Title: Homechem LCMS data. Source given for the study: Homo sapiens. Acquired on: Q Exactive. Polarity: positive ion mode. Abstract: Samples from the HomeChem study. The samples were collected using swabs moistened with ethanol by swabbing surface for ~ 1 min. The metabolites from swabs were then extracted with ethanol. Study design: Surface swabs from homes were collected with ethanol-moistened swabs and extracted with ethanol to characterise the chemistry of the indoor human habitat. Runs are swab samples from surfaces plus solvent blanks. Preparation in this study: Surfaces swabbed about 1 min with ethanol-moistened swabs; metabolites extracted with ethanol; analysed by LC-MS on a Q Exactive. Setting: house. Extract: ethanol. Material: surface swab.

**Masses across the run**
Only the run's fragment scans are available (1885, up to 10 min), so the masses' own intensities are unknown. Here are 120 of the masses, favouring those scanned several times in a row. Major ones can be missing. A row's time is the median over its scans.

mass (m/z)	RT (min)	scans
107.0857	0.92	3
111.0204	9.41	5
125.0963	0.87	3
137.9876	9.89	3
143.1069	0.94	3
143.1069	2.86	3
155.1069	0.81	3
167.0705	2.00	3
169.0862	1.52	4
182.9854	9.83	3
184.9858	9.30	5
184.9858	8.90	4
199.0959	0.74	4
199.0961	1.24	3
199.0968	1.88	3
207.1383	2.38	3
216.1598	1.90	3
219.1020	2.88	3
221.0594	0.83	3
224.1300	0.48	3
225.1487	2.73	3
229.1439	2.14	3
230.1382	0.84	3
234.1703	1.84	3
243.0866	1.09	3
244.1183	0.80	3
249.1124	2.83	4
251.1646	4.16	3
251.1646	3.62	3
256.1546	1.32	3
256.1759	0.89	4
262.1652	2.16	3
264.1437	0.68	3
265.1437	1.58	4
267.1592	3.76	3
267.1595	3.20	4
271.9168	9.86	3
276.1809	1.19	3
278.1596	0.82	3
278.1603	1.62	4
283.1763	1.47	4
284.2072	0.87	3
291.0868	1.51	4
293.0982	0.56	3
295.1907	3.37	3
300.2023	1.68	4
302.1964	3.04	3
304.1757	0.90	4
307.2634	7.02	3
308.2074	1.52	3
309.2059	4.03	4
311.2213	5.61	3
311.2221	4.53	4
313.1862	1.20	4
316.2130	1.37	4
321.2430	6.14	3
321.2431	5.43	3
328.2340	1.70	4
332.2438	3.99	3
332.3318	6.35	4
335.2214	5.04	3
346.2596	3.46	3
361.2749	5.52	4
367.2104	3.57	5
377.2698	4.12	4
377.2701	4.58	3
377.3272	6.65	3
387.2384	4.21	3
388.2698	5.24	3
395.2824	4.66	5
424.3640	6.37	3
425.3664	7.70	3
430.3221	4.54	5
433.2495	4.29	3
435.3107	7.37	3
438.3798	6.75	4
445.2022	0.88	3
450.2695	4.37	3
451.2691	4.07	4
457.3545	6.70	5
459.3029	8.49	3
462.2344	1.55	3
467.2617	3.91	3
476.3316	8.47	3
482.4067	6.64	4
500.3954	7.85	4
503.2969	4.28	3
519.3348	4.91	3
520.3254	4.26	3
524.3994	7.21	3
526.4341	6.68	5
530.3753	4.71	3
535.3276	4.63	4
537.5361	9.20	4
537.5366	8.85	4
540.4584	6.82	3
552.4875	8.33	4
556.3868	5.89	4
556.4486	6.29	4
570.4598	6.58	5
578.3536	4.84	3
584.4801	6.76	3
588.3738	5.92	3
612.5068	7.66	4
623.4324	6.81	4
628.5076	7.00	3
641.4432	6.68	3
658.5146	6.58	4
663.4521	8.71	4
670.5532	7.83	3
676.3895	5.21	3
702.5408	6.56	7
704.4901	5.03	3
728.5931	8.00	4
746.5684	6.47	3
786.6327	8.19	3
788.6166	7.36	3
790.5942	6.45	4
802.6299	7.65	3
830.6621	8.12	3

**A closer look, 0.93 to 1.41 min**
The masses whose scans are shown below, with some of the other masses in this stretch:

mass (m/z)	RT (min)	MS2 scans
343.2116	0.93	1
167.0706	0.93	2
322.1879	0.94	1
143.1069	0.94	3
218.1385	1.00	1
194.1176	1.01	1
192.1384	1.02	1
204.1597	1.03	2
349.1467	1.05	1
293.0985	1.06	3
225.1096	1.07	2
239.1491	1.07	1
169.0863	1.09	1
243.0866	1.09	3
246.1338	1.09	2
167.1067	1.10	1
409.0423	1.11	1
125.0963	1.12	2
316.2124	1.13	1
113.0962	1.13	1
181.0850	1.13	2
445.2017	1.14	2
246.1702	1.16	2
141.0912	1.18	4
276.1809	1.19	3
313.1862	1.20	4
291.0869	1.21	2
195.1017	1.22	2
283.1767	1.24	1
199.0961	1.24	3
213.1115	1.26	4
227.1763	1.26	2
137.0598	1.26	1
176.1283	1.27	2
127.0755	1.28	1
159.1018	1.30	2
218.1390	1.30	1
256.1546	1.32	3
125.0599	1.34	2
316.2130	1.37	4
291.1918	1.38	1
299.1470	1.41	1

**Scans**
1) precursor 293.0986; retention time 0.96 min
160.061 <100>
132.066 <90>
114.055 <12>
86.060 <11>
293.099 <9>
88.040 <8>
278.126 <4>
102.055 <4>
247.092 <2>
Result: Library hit: EDTA; C10H16N2O8; [M+H]+; O=C(O)CN(CCN(CC(=O)O)CC(=O)O)CC(=O)O.
Peak assignments: 293.099 = C10H17N2O8+ (precursor); 247.092 = C9H15N2O6+ (loss of CH2O2); 160.061 = C6H10NO4+ (*CCN(CC(=O)O)CC(=O)O); 132.066 = C5H10NO3+; 114.055 = C5H8NO2+; 102.055 = C4H8NO2+; 88.040 = C3H6NO2+; 86.060 = C4H8NO+

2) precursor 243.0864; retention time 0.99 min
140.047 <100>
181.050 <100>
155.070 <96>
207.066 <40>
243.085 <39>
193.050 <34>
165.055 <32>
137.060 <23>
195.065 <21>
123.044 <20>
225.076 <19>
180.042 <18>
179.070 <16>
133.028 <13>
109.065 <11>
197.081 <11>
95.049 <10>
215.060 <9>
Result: Ion C11H15O6+, likely [M+H]+ of C11H14O6; structure open. Estimated probability 1.00.
Candidates for C11H14O6 [M+H]+, with the chance of each: 2,3-dihydroxy-1-(4-hydroxy-3,5-dimethoxyphenyl)propan-1-one, COc1cc(C(=O)C(O)CO)cc(OC)c1O, p=0.48; methyl 2-hydroxy-2-(4-hydroxy-3,5-dimethoxyphenyl)acetate, COC(=O)C(O)c1cc(OC)c(O)c(OC)c1, p=0.04; something else, p=0.48
Peak assignments: 243.085 = C11H15O6+ (precursor); 225.076 = C11H13O5+ (loss of H2O); 207.066 = C11H11O4+ (loss of 2 H2O); 197.081 = C10H13O4+ (loss of CH2O2); 195.065 = C10H11O4+ (loss of CH4O2); 193.050 = C10H9O4+; 181.050 = C9H9O4+ (loss of C2H6O2); 180.042 = C9H8O4+•; 179.070 = C10H11O3+ (loss of CH2O2 + H2O); 165.055 = C9H9O3+ (loss of C2H6O3); 155.070 = C8H11O3+ (loss of C3H4O3); 140.047 = C7H8O3+•; 137.060 = C8H9O2+; 133.028 = C8H5O2+; 123.044 = C7H7O2+; 109.065 = C7H9O+; 95.049 = C6H7O+

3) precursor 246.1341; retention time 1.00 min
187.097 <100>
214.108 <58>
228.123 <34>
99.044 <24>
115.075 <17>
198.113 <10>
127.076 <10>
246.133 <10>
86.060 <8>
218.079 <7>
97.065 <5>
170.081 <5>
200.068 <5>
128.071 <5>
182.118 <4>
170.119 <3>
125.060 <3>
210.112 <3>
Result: Ion C11H20NO5+, likely [M+H]+ of C11H19NO5; structure open. Estimated probability 0.92.
Peak assignments: 246.133 = C11H20NO5+ (precursor); 228.123 = C11H18NO4+ (loss of H2O); 214.108 = C10H16NO4+ (loss of CH4O); 198.113 = C10H16NO3+ (loss of CH4O2); 187.097 = C9H15O4+ (loss of C2H5NO); 170.081 = C8H12NO3+ (loss of C3H8O2); 128.071 = C6H10NO2+; 127.076 = C7H11O2+; 115.075 = C6H11O2+; 99.044 = C5H7O2+; 97.065 = C6H9O+; 86.060 = C4H8NO+

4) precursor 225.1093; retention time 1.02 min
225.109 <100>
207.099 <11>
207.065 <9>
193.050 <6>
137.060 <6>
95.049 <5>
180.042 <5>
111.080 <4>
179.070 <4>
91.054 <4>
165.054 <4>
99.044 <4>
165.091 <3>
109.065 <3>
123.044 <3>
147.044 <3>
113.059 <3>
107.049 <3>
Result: Best ion formula, uncertain: C10H18NaO4+. A better scan would help confirm this. Estimated probability 0.72.
Peak assignments: 225.109 = C10H18NaO4+ (precursor); 207.099 = C10H16NaO3+ (loss of H2O); 165.091 = C10H13O2+; 137.060 = C8H9O2+; 123.044 = C7H7O2+; 113.059 = C6H9O2+; 111.080 = C7H11O+; 109.065 = C7H9O+; 107.049 = C7H7O+; 99.044 = C5H7O2+; 95.049 = C6H7O+; 91.054 = C7H7+

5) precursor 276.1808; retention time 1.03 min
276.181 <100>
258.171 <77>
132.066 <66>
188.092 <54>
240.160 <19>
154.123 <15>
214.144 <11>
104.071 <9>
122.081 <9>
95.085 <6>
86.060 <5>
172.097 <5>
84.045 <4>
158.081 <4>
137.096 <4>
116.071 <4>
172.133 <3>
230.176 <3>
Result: Ion C13H26NO5+, likely [M+H]+ of C13H25NO5; structure open. Estimated probability 0.73.
Peak assignments: 276.181 = C13H26NO5+ (precursor); 258.171 = C13H24NO4+ (loss of H2O); 240.160 = C13H22NO3+ (loss of 2 H2O); 214.144 = C11H20NO3+ (loss of C2H6O2); 188.092 = C8H14NO4+ (loss of C5H12O); 172.133 = C9H18NO2+; 172.097 = C8H14NO3+; 158.081 = C7H12NO3+; 154.123 = C9H16NO+; 137.096 = C9H13O+; 132.066 = C5H10NO3+; 122.081 = C4H12NO3+; 116.071 = C5H10NO2+; 104.071 = C4H10NO2+; 95.085 = C7H11+; 86.060 = C4H8NO+; 84.045 = C4H6NO+

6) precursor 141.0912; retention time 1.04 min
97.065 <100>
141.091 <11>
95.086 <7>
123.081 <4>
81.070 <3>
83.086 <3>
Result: Composition C8H13O2+; not identified further. Estimated probability 1.00.
Peak assignments: 141.091 = C8H13O2+ (precursor); 123.081 = C8H11O+ (loss of H2O); 97.065 = C6H9O+ (loss of C2H4O); 95.086 = C7H11+ (loss of CH2O2)

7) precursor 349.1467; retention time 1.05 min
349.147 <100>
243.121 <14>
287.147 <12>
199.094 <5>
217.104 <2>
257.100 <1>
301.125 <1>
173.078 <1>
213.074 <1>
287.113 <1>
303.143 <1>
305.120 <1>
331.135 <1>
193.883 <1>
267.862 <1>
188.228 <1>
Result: Ion C13H26NaO9+, likely [M+Na]+ of C13H26O9; structure open. Estimated probability 0.96.
Candidates for C13H26O9 [M+Na]+, with the chance of each: O=C(O)OCCOCCOCCOCCOCCOCCO, p=0.16; something else, p=0.84
Peak assignments: 349.147 = C13H26NaO9+ (precursor); 303.143 = C12H24NaO7+ (loss of CH2O2); 287.147 = C12H24NaO6+ (loss of CH2O3); 257.100 = C10H18NaO6+ (loss of C3H8O3); 243.121 = C10H20NaO5+; 217.104 = C8H18NaO5+; 213.074 = C8H14NaO5+; 199.094 = C8H16NaO4+; 173.078 = C6H14NaO4+

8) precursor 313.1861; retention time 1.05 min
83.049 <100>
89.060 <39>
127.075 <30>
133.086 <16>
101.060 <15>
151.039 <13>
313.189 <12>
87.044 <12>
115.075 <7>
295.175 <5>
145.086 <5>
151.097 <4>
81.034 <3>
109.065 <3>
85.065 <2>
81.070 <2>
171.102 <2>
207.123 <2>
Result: Ion C13H29O8+, likely [M+H]+ of C13H28O8; structure open. Estimated probability 0.99.
Candidates for C13H28O8 [M+H]+, with the chance of each: pentaerythritol ethoxylate (3/4 EO/OH), OCCOCC(COCCO)(COCCO)COCCO, p=0.17; OCCOCCOCC(CO)(COCCO)COCCO, p=0.05; something else, p=0.78
Peak assignments: 313.189 = C13H29O8+ (precursor); 295.175 = C13H27O7+ (loss of H2O); 151.097 = C6H15O4+; 151.039 = C8H7O3+; 145.086 = C7H13O3+; 133.086 = C6H13O3+; 127.075 = C7H11O2+; 115.075 = C6H11O2+; 101.060 = C5H9O2+; 89.060 = C4H9O2+; 87.044 = C4H7O2+; 83.049 = C5H7O+

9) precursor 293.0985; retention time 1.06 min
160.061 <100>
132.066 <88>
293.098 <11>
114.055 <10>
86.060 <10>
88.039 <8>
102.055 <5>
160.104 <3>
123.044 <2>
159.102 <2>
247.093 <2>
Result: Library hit: EDTA; C10H16N2O8; [M+H]+; OC(=O)CN(CCN(CC(=O)O)CC(=O)O)CC(=O)O.
Peak assignments: 293.098 = C10H17N2O8+ (precursor); 247.093 = C9H15N2O6+ (loss of CH2O2); 160.061 = C6H10NO4+ (*CCN(CC(=O)O)CC(=O)O); 132.066 = C5H10NO3+; 114.055 = C5H8NO2+; 102.055 = C4H8NO2+; 88.039 = C3H6NO2+; 86.060 = C4H8NO+

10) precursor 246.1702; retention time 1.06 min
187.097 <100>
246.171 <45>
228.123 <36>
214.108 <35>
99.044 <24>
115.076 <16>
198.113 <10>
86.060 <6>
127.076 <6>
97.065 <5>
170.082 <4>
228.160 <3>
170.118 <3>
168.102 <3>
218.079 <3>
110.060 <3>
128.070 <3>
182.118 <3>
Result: Composition C12H24NO4+; not identified further. A better scan would help confirm this. Estimated probability 0.96.
Peak assignments: 246.171 = C12H24NO4+ (precursor); 198.113 = C10H16NO3+; 187.097 = C9H15O4+ (loss of C3H9N); 127.076 = C7H11O2+; 115.076 = C6H11O2+; 99.044 = C5H7O2+; 97.065 = C6H9O+; 86.060 = C4H8NO+

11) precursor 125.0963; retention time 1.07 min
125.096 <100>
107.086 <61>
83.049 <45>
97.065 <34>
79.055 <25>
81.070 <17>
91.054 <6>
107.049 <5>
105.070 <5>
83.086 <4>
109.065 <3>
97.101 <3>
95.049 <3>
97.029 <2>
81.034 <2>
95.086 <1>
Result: Composition C8H13O+; not identified further. Estimated probability 1.00.
Peak assignments: 125.096 = C8H13O+ (precursor); 109.065 = C7H9O+ (loss of CH4); 107.086 = C8H11+ (loss of H2O); 97.101 = C7H13+ (loss of CO); 97.065 = C6H9O+ (loss of C2H4); 95.049 = C6H7O+ (loss of C2H6); 91.054 = C7H7+; 83.086 = C6H11+ (loss of C2H2O); 83.049 = C5H7O+ (loss of C3H6); 81.070 = C6H9+ (loss of C2H4O); 79.055 = C6H7+ (loss of C2H6O)

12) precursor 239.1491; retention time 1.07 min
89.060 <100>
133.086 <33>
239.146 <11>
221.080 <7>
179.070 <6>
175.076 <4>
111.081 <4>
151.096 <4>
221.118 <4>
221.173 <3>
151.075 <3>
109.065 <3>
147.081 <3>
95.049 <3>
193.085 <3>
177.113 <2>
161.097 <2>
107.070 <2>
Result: Likely pentaethylene glycol, OCCOCCOCCOCCOCCO (C10H22O6, [M+H]+). Estimated probability 0.85. Likely class: Organooxygen compounds.
Candidates for C10H22O6 [M+H]+, with the chance of each: pentaethylene glycol, OCCOCCOCCOCCOCCO, p=0.85; something else, p=0.15
Peak assignments: 133.086 = C6H13O3+ (*CCOCCOCCO); 89.060 = C4H9O2+ (*CCOCCO)

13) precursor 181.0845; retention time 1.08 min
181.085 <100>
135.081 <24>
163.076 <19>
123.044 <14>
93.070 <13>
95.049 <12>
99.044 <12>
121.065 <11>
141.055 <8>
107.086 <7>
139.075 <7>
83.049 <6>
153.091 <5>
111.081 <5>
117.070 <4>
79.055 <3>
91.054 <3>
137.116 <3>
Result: Composition C10H13O3+; not identified further. Estimated probability 0.91.
Peak assignments: 181.085 = C10H13O3+ (precursor); 163.076 = C10H11O2+ (loss of H2O); 153.091 = C9H13O2+ (loss of CO); 141.055 = C7H9O3+ (loss of C3H4); 139.075 = C8H11O2+ (loss of C2H2O); 135.081 = C9H11O+ (loss of CH2O2); 123.044 = C7H7O2+ (loss of C3H6O); 121.065 = C8H9O+ (loss of C2H4O2); 117.070 = C9H9+ (loss of CH2O2 + H2O); 111.081 = C7H11O+ (loss of C3H2O2); 107.086 = C8H11+ (loss of C2H2O3); 99.044 = C5H7O2+ (loss of C5H6O); 95.049 = C6H7O+ (loss of C4H6O2); 93.070 = C7H9+ (loss of C3H4O3); 91.054 = C7H7+ (loss of C3H6O3); 83.049 = C5H7O+ (loss of C5H6O2); 79.055 = C6H7+

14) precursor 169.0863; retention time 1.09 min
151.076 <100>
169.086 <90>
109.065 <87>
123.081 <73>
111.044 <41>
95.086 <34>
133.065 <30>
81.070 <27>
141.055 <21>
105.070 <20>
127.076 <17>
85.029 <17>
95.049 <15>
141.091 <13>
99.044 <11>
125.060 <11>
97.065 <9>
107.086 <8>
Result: Composition C9H13O3+; not identified further. Estimated probability 1.00.
Peak assignments: 169.086 = C9H13O3+ (precursor); 151.076 = C9H11O2+ (loss of H2O); 141.091 = C8H13O2+ (loss of CO); 141.055 = C7H9O3+ (loss of C2H4); 133.065 = C9H9O+ (loss of 2 H2O); 127.076 = C7H11O2+ (loss of C2H2O); 125.060 = C7H9O2+ (loss of C2H4O); 123.081 = C8H11O+ (loss of CH2O2); 111.044 = C6H7O2+ (loss of C3H6O); 109.065 = C7H9O+ (loss of C2H4O2); 107.086 = C8H11+ (loss of CH2O3); 105.070 = C8H9+ (loss of CH2O2 + H2O); 99.044 = C5H7O2+ (loss of C4H6O); 97.065 = C6H9O+ (loss of C3H4O2); 95.086 = C7H11+ (loss of C2H2O3); 95.049 = C6H7O+ (loss of C3H6O2); 85.029 = C4H5O2+ (loss of C5H8O); 81.070 = C6H9+ (loss of C3H4O3)

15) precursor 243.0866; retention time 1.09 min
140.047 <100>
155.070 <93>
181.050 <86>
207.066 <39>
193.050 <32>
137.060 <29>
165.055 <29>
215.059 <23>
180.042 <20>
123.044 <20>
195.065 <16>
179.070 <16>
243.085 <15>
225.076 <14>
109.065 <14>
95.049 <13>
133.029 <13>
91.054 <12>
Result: Ion C11H15O6+, likely [M+H]+ of C11H14O6; structure open. Estimated probability 1.00.
Candidates for C11H14O6 [M+H]+, with the chance of each: 2,3-dihydroxy-1-(4-hydroxy-3,5-dimethoxyphenyl)propan-1-one, COc1cc(C(=O)C(O)CO)cc(OC)c1O, p=0.48; methyl 2-hydroxy-2-(4-hydroxy-3,5-dimethoxyphenyl)acetate, COC(=O)C(O)c1cc(OC)c(O)c(OC)c1, p=0.04; something else, p=0.48
Peak assignments: 243.085 = C11H15O6+ (precursor); 225.076 = C11H13O5+ (loss of H2O); 207.066 = C11H11O4+ (loss of 2 H2O); 195.065 = C10H11O4+ (loss of CH4O2); 193.050 = C10H9O4+; 181.050 = C9H9O4+ (loss of C2H6O2); 180.042 = C9H8O4+•; 179.070 = C10H11O3+ (loss of CH2O2 + H2O); 165.055 = C9H9O3+ (loss of C2H6O3); 155.070 = C8H11O3+ (loss of C3H4O3); 140.047 = C7H8O3+•; 137.060 = C8H9O2+; 133.029 = C8H5O2+; 123.044 = C7H7O2+; 109.065 = C7H9O+; 95.049 = C6H7O+; 91.054 = C7H7+

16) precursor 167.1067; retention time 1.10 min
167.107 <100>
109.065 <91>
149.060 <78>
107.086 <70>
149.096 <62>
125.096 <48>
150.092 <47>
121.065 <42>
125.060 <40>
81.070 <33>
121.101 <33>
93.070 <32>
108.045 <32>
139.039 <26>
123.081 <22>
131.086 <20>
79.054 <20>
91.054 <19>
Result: Composition C10H15O2+; not identified further. Estimated probability 1.00.
Peak assignments: 167.107 = C10H15O2+ (precursor); 149.096 = C10H13O+ (loss of H2O); 131.086 = C10H11+ (loss of 2 H2O); 125.096 = C8H13O+ (loss of C2H2O); 125.060 = C7H9O2+ (loss of C3H6); 123.081 = C8H11O+ (loss of C2H4O); 121.101 = C9H13+ (loss of CH2O2); 121.065 = C8H9O+ (loss of C2H6O); 109.065 = C7H9O+ (loss of C3H6O); 107.086 = C8H11+ (loss of C2H4O2); 93.070 = C7H9+ (loss of C3H6O2); 91.054 = C7H7+ (loss of C3H8O2); 81.070 = C6H9+ (loss of C4H6O2); 79.054 = C6H7+ (loss of C4H8O2)

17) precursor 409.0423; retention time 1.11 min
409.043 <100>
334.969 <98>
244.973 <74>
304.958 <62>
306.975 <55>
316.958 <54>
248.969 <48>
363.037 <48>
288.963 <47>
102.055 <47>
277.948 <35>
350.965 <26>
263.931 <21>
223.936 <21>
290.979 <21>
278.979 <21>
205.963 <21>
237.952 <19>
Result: Reads as inorganic or metal-containing ion. Estimated probability 0.65.

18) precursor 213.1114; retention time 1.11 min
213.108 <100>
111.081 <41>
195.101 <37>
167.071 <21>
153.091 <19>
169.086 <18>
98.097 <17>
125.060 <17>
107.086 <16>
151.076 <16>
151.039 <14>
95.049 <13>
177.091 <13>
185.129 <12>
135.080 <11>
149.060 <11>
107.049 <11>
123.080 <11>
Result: Losses from the precursor: H2O to 195.101, 2 H2O to 177.091, C2H6O to 167.071, C2H4O2 to 153.091. Low-mass fragments fit 135.080 C9H11O+, 125.060 C7H9O2+, 123.080 C8H11O+, 111.081 C7H11O+, 107.086 C8H11+, 107.049 C7H7O+, 95.049 C6H7O+. No formula scored well. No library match.

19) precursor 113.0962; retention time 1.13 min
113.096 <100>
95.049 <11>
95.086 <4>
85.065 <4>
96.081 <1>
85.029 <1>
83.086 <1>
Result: Ion C7H13O+, likely [M+H]+ of C7H12O; structure open.

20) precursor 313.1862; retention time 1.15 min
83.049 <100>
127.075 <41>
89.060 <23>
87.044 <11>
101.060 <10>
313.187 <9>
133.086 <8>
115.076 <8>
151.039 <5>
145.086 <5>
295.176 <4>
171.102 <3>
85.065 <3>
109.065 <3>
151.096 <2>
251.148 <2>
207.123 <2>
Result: Ion C13H29O8+, likely [M+H]+ of C13H28O8; structure open. Estimated probability 0.99.
Candidates for C13H28O8 [M+H]+, with the chance of each: pentaerythritol ethoxylate (3/4 EO/OH), OCCOCC(COCCO)(COCCO)COCCO, p=0.17; OCCOCCOCC(CO)(COCCO)COCCO, p=0.05; something else, p=0.78
Peak assignments: 313.187 = C13H29O8+ (precursor); 151.039 = C8H7O3+; 145.086 = C7H13O3+; 133.086 = C6H13O3+; 127.075 = C7H11O2+; 115.076 = C6H11O2+; 101.060 = C5H9O2+; 89.060 = C4H9O2+; 87.044 = C4H7O2+; 83.049 = C5H7O+

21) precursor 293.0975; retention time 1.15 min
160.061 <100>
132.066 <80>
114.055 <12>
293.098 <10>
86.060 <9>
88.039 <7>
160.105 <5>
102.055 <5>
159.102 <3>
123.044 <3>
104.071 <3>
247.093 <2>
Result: [M+H]+ of EDTA (C10H16N2O8); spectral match. O=C(O)CN(CCN(CC(=O)O)CC(=O)O)CC(=O)O.
Peak assignments: 293.098 = C10H17N2O8+ (precursor); 247.093 = C9H15N2O6+ (loss of CH2O2); 160.061 = C6H10NO4+ (*CCN(CC(=O)O)CC(=O)O); 132.066 = C5H10NO3+; 114.055 = C5H8NO2+; 104.071 = C4H10NO2+; 102.055 = C4H8NO2+; 88.039 = C3H6NO2+; 86.060 = C4H8NO+

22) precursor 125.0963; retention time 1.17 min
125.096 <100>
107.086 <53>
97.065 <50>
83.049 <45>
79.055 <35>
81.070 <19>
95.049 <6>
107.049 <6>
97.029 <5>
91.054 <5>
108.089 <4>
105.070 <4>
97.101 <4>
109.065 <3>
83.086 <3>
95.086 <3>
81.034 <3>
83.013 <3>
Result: Composition C8H13O+; not identified further. Possibly formed in the source. Estimated probability 1.00.
Peak assignments: 125.096 = C8H13O+ (precursor); 109.065 = C7H9O+ (loss of CH4); 107.086 = C8H11+ (loss of H2O); 97.101 = C7H13+ (loss of CO); 97.065 = C6H9O+ (loss of C2H4); 95.086 = C7H11+ (loss of CH2O); 95.049 = C6H7O+ (loss of C2H6); 91.054 = C7H7+; 83.086 = C6H11+ (loss of C2H2O); 83.049 = C5H7O+ (loss of C3H6); 81.070 = C6H9+ (loss of C2H4O); 81.034 = C5H5O+ (loss of C3H8); 79.055 = C6H7+ (loss of C2H6O)

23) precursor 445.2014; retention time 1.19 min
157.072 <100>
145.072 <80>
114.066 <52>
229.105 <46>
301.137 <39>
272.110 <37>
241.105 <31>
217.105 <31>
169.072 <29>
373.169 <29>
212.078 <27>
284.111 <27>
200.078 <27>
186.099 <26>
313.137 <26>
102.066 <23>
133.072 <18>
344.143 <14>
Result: Low-mass fragments fit 169.072 C6H9N4O2+, 114.066 C4H8N3O+, 102.066 C3H8N3O+. No formula scored well. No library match.

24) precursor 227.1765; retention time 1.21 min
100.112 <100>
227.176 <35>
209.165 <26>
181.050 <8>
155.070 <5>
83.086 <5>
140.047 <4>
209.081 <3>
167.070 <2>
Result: Tentatively 1,8-diazacyclotetradecane-2,7-dione, O=C1CCCCC(=O)NCCCCCCN1 (C12H22N2O2, [M+H]+). Estimated probability 0.63.
Candidates for C12H22N2O2 [M+H]+, with the chance of each: 1,8-diazacyclotetradecane-2,7-dione, O=C1CCCCC(=O)NCCCCCCN1, p=0.63; something else, p=0.37
Peak assignments: 227.176 = C12H23N2O2+ (precursor); 209.165 = C12H21N2O+ (loss of H2O); 100.112 = C6H14N+; 83.086 = C6H11+

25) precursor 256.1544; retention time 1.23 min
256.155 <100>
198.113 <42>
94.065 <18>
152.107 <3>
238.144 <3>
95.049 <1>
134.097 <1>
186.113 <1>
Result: Composition C13H22NO4+; not identified further. Estimated probability 0.99.
Peak assignments: 256.155 = C13H22NO4+ (precursor); 238.144 = C13H20NO3+ (loss of H2O); 198.113 = C10H16NO3+ (loss of C3H6O); 152.107 = C9H14NO+; 94.065 = C6H8N+

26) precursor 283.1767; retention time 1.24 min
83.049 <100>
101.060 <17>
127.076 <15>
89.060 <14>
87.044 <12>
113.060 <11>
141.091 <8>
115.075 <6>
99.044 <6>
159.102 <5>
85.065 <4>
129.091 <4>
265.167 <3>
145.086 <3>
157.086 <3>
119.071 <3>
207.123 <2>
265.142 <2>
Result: Ion C12H27O7+, likely [M+H]+ of C12H26O7; structure open. Estimated probability 0.96.
Peak assignments: 141.091 = C8H13O2+; 127.076 = C7H11O2+; 115.075 = C6H11O2+; 113.060 = C6H9O2+; 101.060 = C5H9O2+; 99.044 = C5H7O2+; 89.060 = C4H9O2+; 87.044 = C4H7O2+; 83.049 = C5H7O+

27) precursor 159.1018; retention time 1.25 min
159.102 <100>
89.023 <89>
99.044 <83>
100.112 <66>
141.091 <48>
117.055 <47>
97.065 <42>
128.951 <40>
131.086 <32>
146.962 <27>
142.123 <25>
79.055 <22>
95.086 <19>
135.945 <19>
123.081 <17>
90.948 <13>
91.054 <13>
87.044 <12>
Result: Ion C8H15O3+, likely [M+H]+ of C8H14O3; structure open. Estimated probability 0.92.
Peak assignments: 159.102 = C8H15O3+ (precursor); 141.091 = C8H13O2+ (loss of H2O); 123.081 = C8H11O+ (loss of 2 H2O); 117.055 = C5H9O3+ (loss of C3H6); 99.044 = C5H7O2+ (loss of C3H8O); 97.065 = C6H9O+ (loss of C2H6O2); 95.086 = C7H11+ (loss of CH2O2 + H2O); 91.054 = C7H7+; 89.023 = C3H5O3+ (loss of C5H10); 87.044 = C4H7O2+ (loss of C4H8O); 79.055 = C6H7+

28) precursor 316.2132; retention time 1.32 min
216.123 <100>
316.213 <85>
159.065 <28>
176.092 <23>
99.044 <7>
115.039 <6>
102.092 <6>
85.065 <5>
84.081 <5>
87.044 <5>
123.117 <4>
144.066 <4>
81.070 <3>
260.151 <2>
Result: Tentatively COC(=O)CCC(=O)OCCN1C(C)(C)CC(O)CC1(C)C (C16H29NO5, [M+H]+). Estimated probability 0.66.
Candidates for C16H29NO5 [M+H]+, with the chance of each: COC(=O)CCC(=O)OCCN1C(C)(C)CC(O)CC1(C)C, p=0.66; C=C(CC(=O)OC)OOCCN1C(C)(C)CC(O)CC1(C)C, p=0.06; COC(=O)CCC(=O)OCCN1C(C)(C)CCC(O)C1(C)C, p=0.03; something else, p=0.25
Peak assignments: 316.213 = C16H30NO5+ (precursor); 216.123 = C10H18NO4+; 176.092 = C7H14NO4+; 159.065 = C7H11O4+; 123.117 = C9H15+; 115.039 = C5H7O3+; 102.092 = C5H12NO+; 99.044 = C5H7O2+; 87.044 = C4H7O2+; 85.065 = C5H9O+; 84.081 = C5H10N+

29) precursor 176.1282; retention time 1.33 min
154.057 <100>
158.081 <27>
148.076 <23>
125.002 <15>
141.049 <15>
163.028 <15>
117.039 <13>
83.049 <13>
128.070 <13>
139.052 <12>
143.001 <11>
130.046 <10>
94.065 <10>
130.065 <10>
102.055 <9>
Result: Composition C8H18NO3+; not identified further. A better scan would help confirm this.

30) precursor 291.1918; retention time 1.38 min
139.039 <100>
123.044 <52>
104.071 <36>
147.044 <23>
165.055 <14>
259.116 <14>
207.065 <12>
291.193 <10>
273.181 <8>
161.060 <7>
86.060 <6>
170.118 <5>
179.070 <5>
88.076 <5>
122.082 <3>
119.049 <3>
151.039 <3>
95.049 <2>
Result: Low-mass fragments fit 170.118 C9H16NO2+, 104.071 C4H10NO2+, 86.060 C4H8NO+. No formula scored well. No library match.

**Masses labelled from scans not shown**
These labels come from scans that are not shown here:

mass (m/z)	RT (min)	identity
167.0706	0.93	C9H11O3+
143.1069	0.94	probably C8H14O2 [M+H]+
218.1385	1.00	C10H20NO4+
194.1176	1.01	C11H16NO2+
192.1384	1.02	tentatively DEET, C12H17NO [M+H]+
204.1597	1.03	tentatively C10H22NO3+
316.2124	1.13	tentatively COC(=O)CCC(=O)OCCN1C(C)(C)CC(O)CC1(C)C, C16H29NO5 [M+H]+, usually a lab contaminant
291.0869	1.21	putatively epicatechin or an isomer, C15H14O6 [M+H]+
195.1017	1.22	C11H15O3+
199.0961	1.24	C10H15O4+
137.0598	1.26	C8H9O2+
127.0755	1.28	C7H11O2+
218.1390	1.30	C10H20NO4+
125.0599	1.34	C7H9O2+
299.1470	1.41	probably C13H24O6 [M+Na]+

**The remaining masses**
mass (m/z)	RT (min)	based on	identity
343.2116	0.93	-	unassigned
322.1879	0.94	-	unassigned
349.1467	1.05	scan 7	probably C13H26O9 [M+Na]+
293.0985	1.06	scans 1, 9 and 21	putatively EDTA, C10H16N2O8 [M+H]+, usually a lab contaminant
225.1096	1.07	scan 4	tentatively C10H18NaO4+
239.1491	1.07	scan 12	likely pentaethylene glycol, C10H22O6 [M+H]+, usually a lab contaminant
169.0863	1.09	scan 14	C9H13O3+
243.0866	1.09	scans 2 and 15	probably C11H14O6 [M+H]+
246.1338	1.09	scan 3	probably C11H19NO5 [M+H]+
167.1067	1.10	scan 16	C10H15O2+
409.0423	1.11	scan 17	probably an inorganic or metal-containing ion
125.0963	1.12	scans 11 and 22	C8H13O+
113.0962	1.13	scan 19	probably C7H12O [M+H]+
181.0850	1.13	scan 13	C10H13O3+
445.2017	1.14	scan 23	unassigned
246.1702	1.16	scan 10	probably C12H24NO4+
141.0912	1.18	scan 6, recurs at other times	C8H13O2+ (perhaps background, or a peak's tail)
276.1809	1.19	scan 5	probably C13H25NO5 [M+H]+
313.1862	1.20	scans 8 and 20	probably C13H28O8 [M+H]+
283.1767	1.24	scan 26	probably C12H26O7 [M+H]+
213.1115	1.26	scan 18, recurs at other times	unassigned (perhaps background, or a peak's tail)
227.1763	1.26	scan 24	tentatively 1,8-diazacyclotetradecane-2,7-dione, C12H22N2O2 [M+H]+, usually a lab contaminant
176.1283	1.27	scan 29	probably C8H18NO3+
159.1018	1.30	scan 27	probably C8H14O3 [M+H]+
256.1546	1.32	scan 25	C13H22NO4+
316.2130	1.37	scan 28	tentatively COC(=O)CCC(=O)OCCN1C(C)(C)CC(O)CC1(C)C, C16H29NO5 [M+H]+, usually a lab contaminant
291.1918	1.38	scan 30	unassigned